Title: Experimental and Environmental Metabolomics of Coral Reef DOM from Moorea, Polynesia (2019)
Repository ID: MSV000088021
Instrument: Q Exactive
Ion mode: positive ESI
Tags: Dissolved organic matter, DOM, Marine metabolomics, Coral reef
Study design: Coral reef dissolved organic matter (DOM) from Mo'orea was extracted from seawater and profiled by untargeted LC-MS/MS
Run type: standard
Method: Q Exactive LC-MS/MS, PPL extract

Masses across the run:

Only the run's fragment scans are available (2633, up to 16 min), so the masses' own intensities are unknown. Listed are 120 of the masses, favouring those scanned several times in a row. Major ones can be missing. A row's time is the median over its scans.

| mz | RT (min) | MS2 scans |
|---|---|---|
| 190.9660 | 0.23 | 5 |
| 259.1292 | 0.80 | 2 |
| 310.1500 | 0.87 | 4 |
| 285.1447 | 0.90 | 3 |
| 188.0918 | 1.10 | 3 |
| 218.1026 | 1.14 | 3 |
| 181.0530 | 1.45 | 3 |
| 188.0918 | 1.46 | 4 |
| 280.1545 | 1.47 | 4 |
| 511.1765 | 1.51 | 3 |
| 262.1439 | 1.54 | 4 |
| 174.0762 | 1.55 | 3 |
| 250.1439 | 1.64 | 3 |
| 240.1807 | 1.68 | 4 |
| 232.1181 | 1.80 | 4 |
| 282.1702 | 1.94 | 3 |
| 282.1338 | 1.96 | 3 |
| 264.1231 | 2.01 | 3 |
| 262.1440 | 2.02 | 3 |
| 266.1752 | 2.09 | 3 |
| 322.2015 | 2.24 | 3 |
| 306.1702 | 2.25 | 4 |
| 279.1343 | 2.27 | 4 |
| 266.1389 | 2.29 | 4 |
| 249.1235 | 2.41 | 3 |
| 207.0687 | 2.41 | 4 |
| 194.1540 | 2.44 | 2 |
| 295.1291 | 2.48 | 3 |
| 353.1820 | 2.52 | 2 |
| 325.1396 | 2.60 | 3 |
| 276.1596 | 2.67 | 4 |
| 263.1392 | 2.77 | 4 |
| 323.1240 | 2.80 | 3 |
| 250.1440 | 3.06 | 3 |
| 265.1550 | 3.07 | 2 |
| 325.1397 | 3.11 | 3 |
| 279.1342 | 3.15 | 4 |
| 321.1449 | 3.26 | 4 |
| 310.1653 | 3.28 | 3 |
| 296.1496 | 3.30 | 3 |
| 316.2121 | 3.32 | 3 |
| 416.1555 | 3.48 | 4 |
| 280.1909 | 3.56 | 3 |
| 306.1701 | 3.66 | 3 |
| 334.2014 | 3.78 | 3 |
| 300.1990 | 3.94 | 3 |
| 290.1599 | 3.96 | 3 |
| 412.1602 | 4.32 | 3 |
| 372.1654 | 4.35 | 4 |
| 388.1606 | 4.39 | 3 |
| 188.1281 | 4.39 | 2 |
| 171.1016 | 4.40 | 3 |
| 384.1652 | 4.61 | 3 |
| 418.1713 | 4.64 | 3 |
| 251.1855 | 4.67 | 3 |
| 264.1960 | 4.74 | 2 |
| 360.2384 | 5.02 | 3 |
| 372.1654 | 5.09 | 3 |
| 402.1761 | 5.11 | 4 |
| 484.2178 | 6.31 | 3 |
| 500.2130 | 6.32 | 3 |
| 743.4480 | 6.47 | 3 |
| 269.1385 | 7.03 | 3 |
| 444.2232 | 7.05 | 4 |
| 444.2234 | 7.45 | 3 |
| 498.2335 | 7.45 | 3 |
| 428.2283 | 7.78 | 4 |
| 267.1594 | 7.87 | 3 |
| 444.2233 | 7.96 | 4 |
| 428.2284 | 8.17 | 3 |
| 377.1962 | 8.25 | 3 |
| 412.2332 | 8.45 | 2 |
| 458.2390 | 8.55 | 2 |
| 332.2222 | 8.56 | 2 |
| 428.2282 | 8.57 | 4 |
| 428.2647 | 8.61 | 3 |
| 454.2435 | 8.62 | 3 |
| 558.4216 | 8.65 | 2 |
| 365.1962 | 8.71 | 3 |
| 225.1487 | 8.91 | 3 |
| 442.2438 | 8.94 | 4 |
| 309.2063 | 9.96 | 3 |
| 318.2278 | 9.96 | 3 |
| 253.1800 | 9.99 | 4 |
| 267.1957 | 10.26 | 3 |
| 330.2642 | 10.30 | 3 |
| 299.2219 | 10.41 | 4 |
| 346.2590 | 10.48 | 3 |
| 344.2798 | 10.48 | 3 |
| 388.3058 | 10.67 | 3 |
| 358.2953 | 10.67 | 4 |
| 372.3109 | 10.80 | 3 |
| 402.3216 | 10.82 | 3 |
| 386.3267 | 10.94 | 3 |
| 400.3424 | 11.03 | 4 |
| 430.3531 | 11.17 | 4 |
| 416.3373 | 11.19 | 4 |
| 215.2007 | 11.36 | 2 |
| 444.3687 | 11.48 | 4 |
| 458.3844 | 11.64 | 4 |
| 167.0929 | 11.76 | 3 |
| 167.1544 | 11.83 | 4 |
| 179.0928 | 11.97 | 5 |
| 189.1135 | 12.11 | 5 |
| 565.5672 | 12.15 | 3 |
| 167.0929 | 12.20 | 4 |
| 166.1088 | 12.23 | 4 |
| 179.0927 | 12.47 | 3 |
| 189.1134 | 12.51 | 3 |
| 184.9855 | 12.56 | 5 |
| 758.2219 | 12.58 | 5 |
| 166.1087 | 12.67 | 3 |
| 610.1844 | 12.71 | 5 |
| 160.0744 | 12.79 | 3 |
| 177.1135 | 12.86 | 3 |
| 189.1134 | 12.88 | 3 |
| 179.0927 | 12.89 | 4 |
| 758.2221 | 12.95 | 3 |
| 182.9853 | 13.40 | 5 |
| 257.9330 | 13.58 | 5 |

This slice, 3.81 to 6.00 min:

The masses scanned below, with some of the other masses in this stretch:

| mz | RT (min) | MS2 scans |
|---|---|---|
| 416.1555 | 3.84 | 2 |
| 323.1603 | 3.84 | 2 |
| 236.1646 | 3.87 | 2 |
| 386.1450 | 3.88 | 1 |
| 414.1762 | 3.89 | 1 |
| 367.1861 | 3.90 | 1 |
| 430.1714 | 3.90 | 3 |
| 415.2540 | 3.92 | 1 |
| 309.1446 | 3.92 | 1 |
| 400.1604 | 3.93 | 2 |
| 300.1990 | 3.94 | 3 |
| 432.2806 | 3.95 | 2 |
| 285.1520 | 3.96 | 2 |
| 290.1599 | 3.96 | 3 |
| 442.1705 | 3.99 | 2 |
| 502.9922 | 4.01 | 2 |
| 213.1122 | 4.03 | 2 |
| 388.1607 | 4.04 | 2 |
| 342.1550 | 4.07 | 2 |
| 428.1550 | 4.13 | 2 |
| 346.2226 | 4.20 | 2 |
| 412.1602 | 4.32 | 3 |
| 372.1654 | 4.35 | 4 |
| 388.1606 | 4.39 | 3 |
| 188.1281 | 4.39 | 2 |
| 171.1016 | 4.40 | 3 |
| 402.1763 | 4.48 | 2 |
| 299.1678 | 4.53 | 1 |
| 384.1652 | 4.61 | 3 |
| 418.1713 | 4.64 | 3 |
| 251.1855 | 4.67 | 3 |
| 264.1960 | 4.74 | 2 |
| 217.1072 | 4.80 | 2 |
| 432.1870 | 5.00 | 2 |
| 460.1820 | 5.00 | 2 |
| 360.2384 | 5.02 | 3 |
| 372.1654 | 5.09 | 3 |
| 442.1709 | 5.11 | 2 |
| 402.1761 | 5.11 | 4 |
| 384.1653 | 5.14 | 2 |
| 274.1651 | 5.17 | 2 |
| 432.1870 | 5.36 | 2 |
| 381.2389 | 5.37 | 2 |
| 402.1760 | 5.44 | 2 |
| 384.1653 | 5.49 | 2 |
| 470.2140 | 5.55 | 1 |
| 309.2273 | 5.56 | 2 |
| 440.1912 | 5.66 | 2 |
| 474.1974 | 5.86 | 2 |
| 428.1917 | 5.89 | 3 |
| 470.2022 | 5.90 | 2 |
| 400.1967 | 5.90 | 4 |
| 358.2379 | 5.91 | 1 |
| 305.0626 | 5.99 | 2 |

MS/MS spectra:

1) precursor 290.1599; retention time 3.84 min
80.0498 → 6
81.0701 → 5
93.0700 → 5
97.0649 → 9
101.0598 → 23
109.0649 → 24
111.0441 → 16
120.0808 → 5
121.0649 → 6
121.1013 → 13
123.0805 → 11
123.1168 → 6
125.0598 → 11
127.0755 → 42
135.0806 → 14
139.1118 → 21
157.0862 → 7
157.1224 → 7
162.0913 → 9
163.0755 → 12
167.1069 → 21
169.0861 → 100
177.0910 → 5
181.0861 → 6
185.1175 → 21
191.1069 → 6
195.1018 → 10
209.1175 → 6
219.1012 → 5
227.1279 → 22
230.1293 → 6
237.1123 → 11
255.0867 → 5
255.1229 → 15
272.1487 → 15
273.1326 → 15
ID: The ion is C13H24NO6+.
Assigned peaks:
273.1326 C13H21O6+ loss of NH3
272.1487 C13H22NO5+ loss of H2O
255.1229 C13H19O5+ loss of H2O + NH3
237.1123 C13H17O4+ loss of 2 H2O + NH3
227.1279 C12H19O4+ loss of CH5NO2
219.1012 C13H15O3+
209.1175 C12H17O3+
195.1018 C11H15O3+
191.1069 C12H15O2+
185.1175 C10H17O3+ loss of C3H7NO3
181.0861 C10H13O3+
177.0910 C11H13O2+
169.0861 C9H13O3+ loss of C4H11NO3
167.1069 C10H15O2+ loss of C3H9NO4
163.0755 C10H11O2+
162.0913 C10H12NO+
157.1224 C9H17O2+ loss of C4H7NO4
157.0862 C8H13O3+ loss of C5H11NO3
139.1118 C9H15O+ loss of C4H9NO5
135.0806 C9H11O+
127.0755 C7H11O2+ loss of C6H13NO4
125.0598 C7H9O2+ loss of C6H15NO4
123.1168 C9H15+ loss of C4H9NO6
123.0805 C8H11O+ loss of C5H13NO5
121.1013 C9H13+ loss of C4H11NO6
121.0649 C8H9O+
111.0441 C6H7O2+ loss of C7H17NO4
109.0649 C7H9O+ loss of C6H15NO5
101.0598 C5H9O2+ loss of C8H15NO4
97.0649 C6H9O+ loss of C7H15NO5
93.0700 C7H9+ loss of C6H15NO6
81.0701 C6H9+

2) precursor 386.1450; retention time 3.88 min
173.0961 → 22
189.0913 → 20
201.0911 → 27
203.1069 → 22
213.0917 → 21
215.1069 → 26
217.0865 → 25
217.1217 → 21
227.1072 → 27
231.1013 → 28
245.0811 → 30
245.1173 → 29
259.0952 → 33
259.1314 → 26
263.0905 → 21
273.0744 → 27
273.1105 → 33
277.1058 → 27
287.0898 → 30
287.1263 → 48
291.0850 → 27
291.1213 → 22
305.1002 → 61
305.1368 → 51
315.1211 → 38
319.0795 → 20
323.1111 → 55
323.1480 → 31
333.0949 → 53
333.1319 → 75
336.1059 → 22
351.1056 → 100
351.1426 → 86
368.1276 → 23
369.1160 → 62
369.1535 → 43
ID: The ion is C17H24NO9+. A better scan would help confirm this.

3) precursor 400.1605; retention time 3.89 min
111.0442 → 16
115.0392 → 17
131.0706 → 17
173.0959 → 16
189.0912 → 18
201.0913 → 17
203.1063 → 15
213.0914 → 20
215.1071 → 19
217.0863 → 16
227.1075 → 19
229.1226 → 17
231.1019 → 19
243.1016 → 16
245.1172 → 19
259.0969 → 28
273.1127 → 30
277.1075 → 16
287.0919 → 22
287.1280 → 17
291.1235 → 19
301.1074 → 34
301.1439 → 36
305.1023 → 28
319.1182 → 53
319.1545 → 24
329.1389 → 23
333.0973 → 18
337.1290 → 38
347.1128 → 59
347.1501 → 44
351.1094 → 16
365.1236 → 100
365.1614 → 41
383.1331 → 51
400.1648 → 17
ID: Ion C18H26NO9+, likely [M+NH4]+ of C18H22O9; structure open.
Assigned peaks:
400.1648 precursor
383.1331 C18H23O9+ loss of NH3
365.1236 C18H21O8+ loss of H2O + NH3
347.1128 C18H19O7+ loss of 2 H2O + NH3
337.1290 C17H21O7+ loss of CH5NO2
333.0973 C17H17O7+
319.1182 C17H19O6+
305.1023 C16H17O6+
301.1074 C17H17O5+
291.1235 C16H19O5+ loss of C2H7NO4
287.1280 C17H19O4+
287.0919 C16H15O5+
277.1075 C15H17O5+ loss of C3H9NO4
273.1127 C16H17O4+
259.0969 C15H15O4+
245.1172 C15H17O3+ loss of C3H9NO6
243.1016 C15H15O3+
231.1019 C14H15O3+ loss of C4H11NO6
229.1226 C15H17O2+ loss of C3H9NO7
227.1075 C15H15O2+
217.0863 C13H13O3+ loss of C5H13NO6
215.1071 C14H15O2+ loss of C4H11NO7
213.0914 C14H13O2+
203.1063 C13H15O2+ loss of C5H11NO7
201.0913 C13H13O2+ loss of C5H13NO7
189.0912 C12H13O2+
173.0959 C12H13O+
131.0706 C6H11O3+
115.0392 C5H7O3+
111.0442 C6H7O2+

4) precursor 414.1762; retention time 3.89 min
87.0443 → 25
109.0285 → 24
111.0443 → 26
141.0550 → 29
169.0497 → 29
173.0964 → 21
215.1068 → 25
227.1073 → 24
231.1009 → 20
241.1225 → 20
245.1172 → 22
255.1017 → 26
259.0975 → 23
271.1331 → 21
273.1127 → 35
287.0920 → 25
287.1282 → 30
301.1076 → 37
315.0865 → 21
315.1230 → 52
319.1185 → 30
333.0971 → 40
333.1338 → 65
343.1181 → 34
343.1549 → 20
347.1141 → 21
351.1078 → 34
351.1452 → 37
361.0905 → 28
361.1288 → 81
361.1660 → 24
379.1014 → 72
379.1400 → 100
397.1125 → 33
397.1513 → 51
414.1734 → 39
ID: Ion C19H28NO9+, likely [M+NH4]+ of C19H24O9; structure open.
Assigned peaks:
414.1734 precursor
379.1400 C19H23O8+ loss of H2O + NH3
361.1288 C19H21O7+ loss of 2 H2O + NH3
351.1452 C18H23O7+ loss of CH5NO2
351.1078 C17H19O8+
343.1181 C19H19O6+
333.1338 C18H21O6+
333.0971 C17H17O7+
319.1185 C17H19O6+
315.1230 C18H19O5+
315.0865 C17H15O6+
301.1076 C17H17O5+
287.1282 C17H19O4+
287.0920 C16H15O5+
273.1127 C16H17O4+
271.1331 C17H19O3+
255.1017 C16H15O3+
245.1172 C15H17O3+ loss of C4H11NO6
241.1225 C16H17O2+
231.1009 C14H15O3+ loss of C5H13NO6
227.1073 C15H15O2+
215.1068 C14H15O2+ loss of C5H13NO7
173.0964 C12H13O+
169.0497 C8H9O4+
141.0550 C7H9O3+
111.0443 C6H7O2+
109.0285 C6H5O2+
87.0443 C4H7O2+

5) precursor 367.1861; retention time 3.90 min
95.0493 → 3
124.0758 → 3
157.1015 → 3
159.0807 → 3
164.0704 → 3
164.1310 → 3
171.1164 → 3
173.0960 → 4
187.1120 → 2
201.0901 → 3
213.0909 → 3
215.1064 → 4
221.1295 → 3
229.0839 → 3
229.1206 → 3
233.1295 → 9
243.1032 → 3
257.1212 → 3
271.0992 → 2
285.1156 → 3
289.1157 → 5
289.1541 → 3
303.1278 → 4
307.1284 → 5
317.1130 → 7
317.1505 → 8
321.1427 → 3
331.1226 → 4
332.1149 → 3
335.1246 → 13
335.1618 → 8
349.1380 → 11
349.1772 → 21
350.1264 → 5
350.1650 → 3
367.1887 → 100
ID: Tentative composition C18H27N2O6+. A better scan would help confirm this.

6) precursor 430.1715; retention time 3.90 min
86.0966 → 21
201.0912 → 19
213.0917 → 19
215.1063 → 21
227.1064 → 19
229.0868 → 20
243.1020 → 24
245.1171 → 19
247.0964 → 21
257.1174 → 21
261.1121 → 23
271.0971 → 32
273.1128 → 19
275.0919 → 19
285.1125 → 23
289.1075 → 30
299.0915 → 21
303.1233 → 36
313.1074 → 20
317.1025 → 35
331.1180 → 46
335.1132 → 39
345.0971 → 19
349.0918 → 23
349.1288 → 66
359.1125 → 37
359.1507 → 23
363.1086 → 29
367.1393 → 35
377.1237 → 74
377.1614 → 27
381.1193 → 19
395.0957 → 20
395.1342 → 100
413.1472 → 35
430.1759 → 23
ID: The ion is C19H28NO10+.
Assigned peaks:
430.1759 precursor
395.1342 C19H23O9+ loss of H2O + NH3
381.1193 C18H21O9+
377.1237 C19H21O8+ loss of 2 H2O + NH3
367.1393 C18H23O8+ loss of CH5NO2
363.1086 C18H19O8+
359.1125 C19H19O7+
349.1288 C18H21O7+
349.0918 C17H17O8+
345.0971 C18H17O7+
335.1132 C17H19O7+
331.1180 C18H19O6+
317.1025 C17H17O6+
313.1074 C18H17O5+
303.1233 C17H19O5+
299.0915 C17H15O5+
289.1075 C16H17O5+
285.1125 C17H17O4+
273.1128 C16H17O4+
271.0971 C16H15O4+
261.1121 C15H17O4+ loss of C4H11NO6
257.1174 C16H17O3+
247.0964 C14H15O4+ loss of C5H13NO6
245.1171 C15H17O3+ loss of C4H11NO7
229.0868 C14H13O3+
227.1064 C15H15O2+
215.1063 C14H15O2+
213.0917 C14H13O2+
201.0912 C13H13O2+

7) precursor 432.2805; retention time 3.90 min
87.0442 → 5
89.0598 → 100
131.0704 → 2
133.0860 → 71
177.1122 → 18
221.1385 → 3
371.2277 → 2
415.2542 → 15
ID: [M+NH4]+ of C18H38O10, probably Nonaethylene glycol, OCCOCCOCCOCCOCCOCCOCCOCCOCCO. Class: Organooxygen compounds.
Ranked candidates for C18H38O10 [M+NH4]+:
Nonaethylene glycol, OCCOCCOCCOCCOCCOCCOCCOCCOCCO, p=88%
something else, p=12%
Assigned peaks:
415.2542 C18H39O10+ loss of NH3
177.1122 C8H17O4+ from *CCOCCOCCOCCO
133.0860 C6H13O3+ from *CCOCCOCCO
89.0598 C4H9O2+ from *CCOCCO
87.0442 C4H7O2+

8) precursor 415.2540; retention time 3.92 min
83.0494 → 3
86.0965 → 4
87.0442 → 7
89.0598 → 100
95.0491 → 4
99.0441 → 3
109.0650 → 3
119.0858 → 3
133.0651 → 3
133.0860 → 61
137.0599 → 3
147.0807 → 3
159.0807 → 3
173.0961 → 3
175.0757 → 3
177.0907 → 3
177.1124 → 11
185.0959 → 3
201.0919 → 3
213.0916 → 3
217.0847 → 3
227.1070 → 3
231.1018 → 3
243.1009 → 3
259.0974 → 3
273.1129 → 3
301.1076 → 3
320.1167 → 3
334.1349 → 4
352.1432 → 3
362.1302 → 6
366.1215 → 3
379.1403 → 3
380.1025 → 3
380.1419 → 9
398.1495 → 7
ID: Elutes with scan 7, and the two masses fit one molecule, C18H38O10, as [M+NH4]+ there and [M+H]+ here. [M+H]+ of C18H38O10, probably Nonaethylene glycol, OCCOCCOCCOCCOCCOCCOCCOCCOCCO. Class: Organooxygen compounds.
Ranked candidates for C18H38O10 [M+H]+:
Nonaethylene glycol, OCCOCCOCCOCCOCCOCCOCCOCCOCCO, p=85%
something else, p=15%
Assigned peaks:
177.1124 C8H17O4+ from *CCOCCOCCOCCO
133.0860 C6H13O3+ from *CCOCCOCCO
89.0598 C4H9O2+ from *CCOCCO
87.0442 C4H7O2+

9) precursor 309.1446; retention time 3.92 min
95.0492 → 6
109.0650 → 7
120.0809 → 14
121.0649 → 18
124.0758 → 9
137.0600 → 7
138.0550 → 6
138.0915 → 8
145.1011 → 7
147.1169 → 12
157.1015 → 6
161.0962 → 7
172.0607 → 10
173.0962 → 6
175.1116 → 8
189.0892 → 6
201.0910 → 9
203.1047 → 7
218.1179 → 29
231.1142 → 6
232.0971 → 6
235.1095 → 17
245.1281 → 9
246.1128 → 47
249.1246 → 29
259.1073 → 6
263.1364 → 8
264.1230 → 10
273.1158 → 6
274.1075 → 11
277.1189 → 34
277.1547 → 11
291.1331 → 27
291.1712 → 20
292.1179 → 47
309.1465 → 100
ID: The ion is C15H21N2O5+.
Assigned peaks:
309.1465 precursor
292.1179 C15H18NO5+ loss of NH3
277.1189 C14H17N2O4+ loss of CH4O
274.1075 C15H16NO4+ loss of H2O + NH3
264.1230 C14H18NO4+ loss of CH3NO
259.1073 C14H15N2O3+
249.1246 C13H17N2O3+ loss of C2H4O2
246.1128 C14H16NO3+ loss of CH5NO2
245.1281 C14H17N2O2+ loss of CH2O2 + H2O
232.0971 C13H14NO3+ loss of C2H7NO2
218.1179 C13H16NO2+ loss of C2H5NO3
201.0910 C13H13O2+ loss of C2H8N2O3
175.1116 C12H15O+ loss of C3H6N2O4
173.0962 C12H13O+ loss of C3H8N2O4
172.0607 C7H10NO4+ loss of C8H11NO
161.0962 C11H13O+ loss of C4H8N2O4
157.1015 C12H13+ loss of C3H8N2O5
147.1169 C11H15+ loss of C4H6N2O5
145.1011 C11H13+ loss of C4H8N2O5
138.0915 C8H12NO+ loss of C7H9NO4
138.0550 C7H8NO2+ loss of C8H13NO3
137.0600 C8H9O2+ loss of C7H12N2O3
124.0758 C7H10NO+ loss of C8H11NO4
121.0649 C8H9O+ loss of C7H12N2O4
120.0809 C8H10N+ loss of C7H11NO5
109.0650 C7H9O+
95.0492 C6H7O+

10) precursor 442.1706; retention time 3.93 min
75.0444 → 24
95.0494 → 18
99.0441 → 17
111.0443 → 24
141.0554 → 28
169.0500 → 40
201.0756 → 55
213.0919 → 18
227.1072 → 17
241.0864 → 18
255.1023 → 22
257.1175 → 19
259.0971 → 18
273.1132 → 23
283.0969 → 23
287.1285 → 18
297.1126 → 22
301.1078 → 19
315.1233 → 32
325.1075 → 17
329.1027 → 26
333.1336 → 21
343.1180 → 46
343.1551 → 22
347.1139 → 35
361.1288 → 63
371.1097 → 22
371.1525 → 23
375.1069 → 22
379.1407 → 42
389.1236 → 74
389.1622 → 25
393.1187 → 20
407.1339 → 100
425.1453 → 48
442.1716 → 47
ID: Tentative composition C20H28NO10+.
Assigned peaks:
442.1716 precursor
425.1453 C20H25O10+ loss of NH3
407.1339 C20H23O9+ loss of H2O + NH3
393.1187 C19H21O9+
389.1236 C20H21O8+ loss of 2 H2O + NH3
375.1069 C19H19O8+
361.1288 C19H21O7+
347.1139 C18H19O7+
343.1180 C19H19O6+
333.1336 C18H21O6+ loss of C2H7NO4
329.1027 C18H17O6+
325.1075 C19H17O5+
315.1233 C18H19O5+
301.1078 C17H17O5+
297.1126 C18H17O4+
287.1285 C17H19O4+ loss of C3H9NO6
283.0969 C17H15O4+
273.1132 C16H17O4+ loss of C4H11NO6
259.0971 C15H15O4+ loss of C5H13NO6
257.1175 C16H17O3+ loss of C4H11NO7
241.0864 C15H13O3+
227.1072 C15H15O2+
213.0919 C14H13O2+
201.0756 C9H13O5+
169.0500 C8H9O4+
141.0554 C7H9O3+
111.0443 C6H7O2+
99.0441 C5H7O2+
95.0494 C6H7O+
75.0444 C3H7O2+

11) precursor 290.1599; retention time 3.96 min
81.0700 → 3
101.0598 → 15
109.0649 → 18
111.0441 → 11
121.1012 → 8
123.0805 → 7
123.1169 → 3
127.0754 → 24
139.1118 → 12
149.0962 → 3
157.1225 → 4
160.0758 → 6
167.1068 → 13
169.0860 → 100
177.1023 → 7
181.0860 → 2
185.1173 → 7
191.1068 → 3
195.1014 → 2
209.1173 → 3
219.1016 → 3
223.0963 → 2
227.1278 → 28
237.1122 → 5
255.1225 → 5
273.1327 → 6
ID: The ion is C13H24NO6+.
Assigned peaks:
273.1327 C13H21O6+ loss of NH3
255.1225 C13H19O5+ loss of H2O + NH3
237.1122 C13H17O4+ loss of 2 H2O + NH3
227.1278 C12H19O4+ loss of CH5NO2
185.1173 C10H17O3+ loss of C3H7NO3
169.0860 C9H13O3+ loss of C4H11NO3
167.1068 C10H15O2+ loss of C3H9NO4
160.0758 C10H10NO+
157.1225 C9H17O2+ loss of C4H7NO4
139.1118 C9H15O+ loss of C4H9NO5
127.0754 C7H11O2+ loss of C6H13NO4
123.0805 C8H11O+ loss of C5H13NO5
121.1012 C9H13+ loss of C4H11NO6
111.0441 C6H7O2+ loss of C7H17NO4
109.0649 C7H9O+ loss of C6H15NO5
101.0598 C5H9O2+ loss of C8H15NO4

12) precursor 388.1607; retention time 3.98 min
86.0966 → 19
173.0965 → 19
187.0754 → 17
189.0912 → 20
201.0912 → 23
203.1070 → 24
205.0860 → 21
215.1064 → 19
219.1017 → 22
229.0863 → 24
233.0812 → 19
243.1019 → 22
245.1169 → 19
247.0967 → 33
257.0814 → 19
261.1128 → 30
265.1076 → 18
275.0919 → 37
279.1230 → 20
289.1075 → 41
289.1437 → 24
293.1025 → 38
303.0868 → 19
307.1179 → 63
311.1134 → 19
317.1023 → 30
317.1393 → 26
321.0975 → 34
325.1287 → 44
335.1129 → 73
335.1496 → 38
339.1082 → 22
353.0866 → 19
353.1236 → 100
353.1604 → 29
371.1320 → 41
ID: Ion C17H26NO9+, likely [M+NH4]+ of C17H22O9; structure open. Class: Prenol lipids.
Assigned peaks:
353.1236 C17H21O8+ loss of H2O + NH3
339.1082 C16H19O8+
335.1129 C17H19O7+ loss of 2 H2O + NH3
325.1287 C16H21O7+ loss of CH5NO2
321.0975 C16H17O7+
317.1023 C17H17O6+
311.1134 C15H19O7+ loss of C2H7NO2
307.1179 C16H19O6+
303.0868 C16H15O6+
293.1025 C15H17O6+
289.1075 C16H17O5+
279.1230 C15H19O5+ loss of C2H7NO4
275.0919 C15H15O5+
265.1076 C14H17O5+ loss of C3H9NO4
261.1128 C15H17O4+
257.0814 C15H13O4+
247.0967 C14H15O4+
245.1169 C15H17O3+
243.1019 C15H15O3+
229.0863 C14H13O3+
219.1017 C13H15O3+ loss of C4H11NO6
215.1064 C14H15O2+
205.0860 C12H13O3+ loss of C5H13NO6
203.1070 C13H15O2+ loss of C4H11NO7
201.0912 C13H13O2+
189.0912 C12H13O2+ loss of C5H13NO7
187.0754 C12H11O2+
173.0965 C12H13O+

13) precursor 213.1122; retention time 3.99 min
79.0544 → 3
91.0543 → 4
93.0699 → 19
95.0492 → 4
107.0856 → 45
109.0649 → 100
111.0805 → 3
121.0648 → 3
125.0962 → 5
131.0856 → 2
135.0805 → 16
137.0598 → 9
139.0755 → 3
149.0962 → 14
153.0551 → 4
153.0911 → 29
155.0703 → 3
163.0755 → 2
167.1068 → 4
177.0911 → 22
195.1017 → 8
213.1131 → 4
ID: The ion is C11H17O4+.
Assigned peaks:
213.1131 precursor
195.1017 C11H15O3+ loss of H2O
177.0911 C11H13O2+ loss of 2 H2O
153.0911 C9H13O2+ loss of C2H4O2
153.0551 C8H9O3+ loss of C3H8O
149.0962 C10H13O+ loss of CH2O2 + H2O
137.0598 C8H9O2+ loss of C3H8O2
135.0805 C9H11O+ loss of C2H6O3
125.0962 C8H13O+ loss of C3H4O3
109.0649 C7H9O+ loss of C4H8O3
107.0856 C8H11+ loss of C3H6O4
93.0699 C7H9+ loss of C4H8O4

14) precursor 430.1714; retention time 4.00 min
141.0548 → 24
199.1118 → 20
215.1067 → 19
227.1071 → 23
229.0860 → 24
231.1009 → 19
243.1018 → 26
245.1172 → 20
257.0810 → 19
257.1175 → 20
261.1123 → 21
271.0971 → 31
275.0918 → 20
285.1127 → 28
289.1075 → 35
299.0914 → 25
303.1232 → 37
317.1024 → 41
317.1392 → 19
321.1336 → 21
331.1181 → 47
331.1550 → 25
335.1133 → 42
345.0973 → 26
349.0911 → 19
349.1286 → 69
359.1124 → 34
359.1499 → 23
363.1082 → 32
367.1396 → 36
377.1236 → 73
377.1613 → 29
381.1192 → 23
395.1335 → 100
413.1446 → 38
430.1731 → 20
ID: The ion is C19H28NO10+.
Assigned peaks:
430.1731 precursor
413.1446 C19H25O10+ loss of NH3
395.1335 C19H23O9+ loss of H2O + NH3
381.1192 C18H21O9+
377.1236 C19H21O8+ loss of 2 H2O + NH3
367.1396 C18H23O8+ loss of CH5NO2
363.1082 C18H19O8+
359.1124 C19H19O7+
349.1286 C18H21O7+
349.0911 C17H17O8+
345.0973 C18H17O7+
335.1133 C17H19O7+
331.1181 C18H19O6+
321.1336 C17H21O6+ loss of C2H7NO4
317.1392 C18H21O5+
317.1024 C17H17O6+
303.1232 C17H19O5+
299.0914 C17H15O5+
289.1075 C16H17O5+
285.1127 C17H17O4+
271.0971 C16H15O4+
261.1123 C15H17O4+ loss of C4H11NO6
257.1175 C16H17O3+
245.1172 C15H17O3+ loss of C4H11NO7
231.1009 C14H15O3+ loss of C5H13NO7
229.0860 C14H13O3+
227.1071 C15H15O2+
215.1067 C14H15O2+
199.1118 C14H15O+
141.0548 C7H9O3+

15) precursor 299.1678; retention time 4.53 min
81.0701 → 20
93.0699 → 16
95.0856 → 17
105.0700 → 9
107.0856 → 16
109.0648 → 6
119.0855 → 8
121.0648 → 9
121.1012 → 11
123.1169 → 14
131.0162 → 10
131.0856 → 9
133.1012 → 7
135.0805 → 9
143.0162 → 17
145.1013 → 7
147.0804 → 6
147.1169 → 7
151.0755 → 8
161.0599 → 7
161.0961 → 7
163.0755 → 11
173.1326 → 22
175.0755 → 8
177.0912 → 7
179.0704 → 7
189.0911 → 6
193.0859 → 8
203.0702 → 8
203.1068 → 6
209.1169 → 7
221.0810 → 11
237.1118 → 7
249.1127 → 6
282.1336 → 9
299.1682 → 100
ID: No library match. Candidate ion formulas, none certain: C16H27O3S+, score 0.65. Under C16H27O3S+: peaks explained: 209.1169 C12H17O3+, 203.1068 C13H15O2+, 193.0859 C11H13O3+, 179.0704 C10H11O3+, 177.0912 C11H13O2+, 173.1326 C13H17+, 163.0755 C10H11O2+, 161.0961 C11H13O+, 161.0599 C10H9O2+, 151.0755 C9H11O2+, 147.1169 C11H15+, 147.0804 C10H11O+, 145.1013 C11H13+, 143.0162 C6H7O2S+, 135.0805 C9H11O+, 133.1012 C10H13+, 131.0856 C10H11+, 131.0162 C5H7O2S+, 123.1169 C9H15+, 121.1012 C9H13+, 121.0648 C8H9O+, 119.0855 C9H11+, 109.0648 C7H9O+, 107.0856 C8H11+, 105.0700 C8H9+, 95.0856 C7H11+, 93.0699 C7H9+, 81.0701 C6H9+.

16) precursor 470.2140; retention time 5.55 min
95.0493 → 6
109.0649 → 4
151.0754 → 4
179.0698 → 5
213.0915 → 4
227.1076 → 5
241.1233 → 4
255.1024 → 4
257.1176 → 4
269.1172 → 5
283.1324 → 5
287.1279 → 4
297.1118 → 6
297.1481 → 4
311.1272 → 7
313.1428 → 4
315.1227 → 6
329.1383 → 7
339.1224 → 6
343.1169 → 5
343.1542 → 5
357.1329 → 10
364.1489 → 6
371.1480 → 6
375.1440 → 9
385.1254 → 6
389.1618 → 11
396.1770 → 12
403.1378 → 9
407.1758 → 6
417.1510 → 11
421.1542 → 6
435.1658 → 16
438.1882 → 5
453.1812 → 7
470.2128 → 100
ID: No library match. Formula: undetermined. Precursor loses CH4O to 438.1882. By mass alone: 109.0649 C7H9O+, 95.0493 C6H7O+.

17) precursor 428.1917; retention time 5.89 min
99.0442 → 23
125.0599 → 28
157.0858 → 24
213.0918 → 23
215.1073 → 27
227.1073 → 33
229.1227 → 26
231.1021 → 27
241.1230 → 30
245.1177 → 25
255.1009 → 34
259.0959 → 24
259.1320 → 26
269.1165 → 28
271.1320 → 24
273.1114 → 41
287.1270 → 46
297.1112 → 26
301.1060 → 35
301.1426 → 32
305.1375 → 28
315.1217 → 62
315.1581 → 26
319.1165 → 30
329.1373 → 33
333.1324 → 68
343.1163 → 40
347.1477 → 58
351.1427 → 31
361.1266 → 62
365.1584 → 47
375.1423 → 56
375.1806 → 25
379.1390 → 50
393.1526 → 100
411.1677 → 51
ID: Ion C20H30NO9+, likely [M+NH4]+ of C20H26O9; structure open.

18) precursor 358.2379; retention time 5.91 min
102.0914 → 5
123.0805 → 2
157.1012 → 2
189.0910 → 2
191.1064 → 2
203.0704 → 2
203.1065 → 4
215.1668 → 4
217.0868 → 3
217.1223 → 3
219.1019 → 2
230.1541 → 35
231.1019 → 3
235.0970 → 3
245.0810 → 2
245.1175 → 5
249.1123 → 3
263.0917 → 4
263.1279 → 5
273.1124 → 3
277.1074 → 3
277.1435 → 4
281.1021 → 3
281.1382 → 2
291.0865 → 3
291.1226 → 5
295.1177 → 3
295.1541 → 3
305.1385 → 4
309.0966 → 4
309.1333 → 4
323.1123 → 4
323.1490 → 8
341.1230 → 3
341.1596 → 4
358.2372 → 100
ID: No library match. Candidate ion formulas, none certain: C22H32NO3+, score 0.27. By mass alone: 157.1012 C12H13+, 123.0805 C8H11O+, 102.0914 C5H12NO+.

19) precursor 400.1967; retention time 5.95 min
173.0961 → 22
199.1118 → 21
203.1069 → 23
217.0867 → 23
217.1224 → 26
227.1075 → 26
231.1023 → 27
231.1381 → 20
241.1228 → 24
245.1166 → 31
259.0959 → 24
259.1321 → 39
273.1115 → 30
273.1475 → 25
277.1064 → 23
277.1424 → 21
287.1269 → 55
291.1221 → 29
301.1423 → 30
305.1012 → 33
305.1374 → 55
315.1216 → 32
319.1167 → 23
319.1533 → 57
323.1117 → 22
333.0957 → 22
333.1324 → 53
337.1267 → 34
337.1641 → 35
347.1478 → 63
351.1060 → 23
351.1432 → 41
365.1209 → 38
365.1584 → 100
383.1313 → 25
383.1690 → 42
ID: Ion C19H30NO8+, likely [M+NH4]+ of C19H26O8; structure open.

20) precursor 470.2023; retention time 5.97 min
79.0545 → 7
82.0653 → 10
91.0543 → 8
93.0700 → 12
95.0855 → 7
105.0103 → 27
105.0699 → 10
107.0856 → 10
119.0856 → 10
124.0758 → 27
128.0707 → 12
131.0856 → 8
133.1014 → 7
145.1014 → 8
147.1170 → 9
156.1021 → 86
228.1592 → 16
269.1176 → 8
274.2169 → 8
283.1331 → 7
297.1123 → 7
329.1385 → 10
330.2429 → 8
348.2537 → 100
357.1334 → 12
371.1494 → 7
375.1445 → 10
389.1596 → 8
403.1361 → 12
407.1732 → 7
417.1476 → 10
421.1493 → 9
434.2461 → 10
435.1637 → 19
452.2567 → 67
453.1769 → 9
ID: The ion is C22H32NO10+.

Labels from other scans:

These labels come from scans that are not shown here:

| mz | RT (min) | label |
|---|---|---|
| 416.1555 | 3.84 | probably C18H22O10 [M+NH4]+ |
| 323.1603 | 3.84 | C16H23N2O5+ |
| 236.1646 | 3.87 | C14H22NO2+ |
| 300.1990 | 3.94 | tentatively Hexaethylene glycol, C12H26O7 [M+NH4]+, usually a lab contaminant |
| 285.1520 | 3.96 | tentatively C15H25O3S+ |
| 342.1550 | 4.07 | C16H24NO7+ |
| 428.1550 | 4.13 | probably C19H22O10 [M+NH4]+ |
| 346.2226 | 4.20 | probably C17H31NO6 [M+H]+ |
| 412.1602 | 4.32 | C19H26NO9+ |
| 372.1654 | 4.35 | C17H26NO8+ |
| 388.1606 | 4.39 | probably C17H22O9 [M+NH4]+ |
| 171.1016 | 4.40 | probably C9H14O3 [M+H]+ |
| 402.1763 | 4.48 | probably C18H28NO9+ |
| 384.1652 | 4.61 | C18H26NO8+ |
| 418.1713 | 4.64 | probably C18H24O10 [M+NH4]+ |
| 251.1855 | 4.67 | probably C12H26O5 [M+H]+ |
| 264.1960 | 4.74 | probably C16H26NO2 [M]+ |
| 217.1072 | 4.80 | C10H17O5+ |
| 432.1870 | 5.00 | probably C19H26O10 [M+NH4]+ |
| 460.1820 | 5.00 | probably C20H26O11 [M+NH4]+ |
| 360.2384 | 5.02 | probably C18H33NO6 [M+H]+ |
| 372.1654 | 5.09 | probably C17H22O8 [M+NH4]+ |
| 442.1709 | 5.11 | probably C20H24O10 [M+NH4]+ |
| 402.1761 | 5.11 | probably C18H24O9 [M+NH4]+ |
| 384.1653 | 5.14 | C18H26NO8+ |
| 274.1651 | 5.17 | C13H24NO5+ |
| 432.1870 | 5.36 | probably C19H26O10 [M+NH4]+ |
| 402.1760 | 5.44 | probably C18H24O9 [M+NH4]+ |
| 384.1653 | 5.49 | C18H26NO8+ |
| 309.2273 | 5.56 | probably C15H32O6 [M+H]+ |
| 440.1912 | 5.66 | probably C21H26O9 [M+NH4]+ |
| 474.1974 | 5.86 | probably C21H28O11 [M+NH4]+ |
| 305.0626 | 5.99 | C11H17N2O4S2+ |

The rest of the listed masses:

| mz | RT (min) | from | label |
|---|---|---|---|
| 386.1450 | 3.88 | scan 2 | probably C17H24NO9+ |
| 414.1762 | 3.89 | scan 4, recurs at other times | probably C19H24O9 [M+NH4]+ (perhaps background, or a peak's tail) |
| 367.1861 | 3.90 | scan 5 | tentatively C18H27N2O6+ |
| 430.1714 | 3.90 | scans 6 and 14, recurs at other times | C19H28NO10+ (perhaps background, or a peak's tail) |
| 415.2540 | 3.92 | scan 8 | likely Nonaethylene glycol, C18H38O10 [M+H]+, usually a lab contaminant |
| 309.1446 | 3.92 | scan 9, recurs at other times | C15H21N2O5+ (perhaps background, or a peak's tail) |
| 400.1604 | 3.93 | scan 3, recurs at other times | probably C18H22O9 [M+NH4]+ (perhaps background, or a peak's tail) |
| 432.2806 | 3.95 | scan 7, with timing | probably [M+NH4]+ of the molecule that gives 415.2540 (likely Nonaethylene glycol), usually a lab contaminant |
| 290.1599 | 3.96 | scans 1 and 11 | C13H24NO6+ |
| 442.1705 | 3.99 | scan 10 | tentatively C20H28NO10+ |
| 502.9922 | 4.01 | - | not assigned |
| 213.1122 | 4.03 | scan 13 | C11H17O4+ |
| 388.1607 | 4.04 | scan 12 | probably C17H22O9 [M+NH4]+ |
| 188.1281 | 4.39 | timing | probably [M+NH4]+ of the molecule that gives 171.1016 (C9H14O3) |
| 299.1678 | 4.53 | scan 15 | not assigned |
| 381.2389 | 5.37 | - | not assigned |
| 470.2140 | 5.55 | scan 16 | not assigned |
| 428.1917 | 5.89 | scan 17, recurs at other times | probably C20H26O9 [M+NH4]+ (perhaps background, or a peak's tail) |
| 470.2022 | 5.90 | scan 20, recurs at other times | probably C22H32NO10+ (perhaps background, or a peak's tail) |
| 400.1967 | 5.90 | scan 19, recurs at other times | probably C19H26O8 [M+NH4]+ (perhaps background, or a peak's tail) |
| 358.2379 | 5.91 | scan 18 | not assigned |

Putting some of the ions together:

- At 3.92 min, 2 masses probably come from one molecule, likely Nonaethylene glycol (C18H38O10), usually a lab contaminant: 415.2540 [M+H]+ and 432.2806 [M+NH4]+.
- At 4.40 min, 2 masses probably come from one molecule, C9H14O3: 171.1016 [M+H]+ and 188.1281 [M+NH4]+.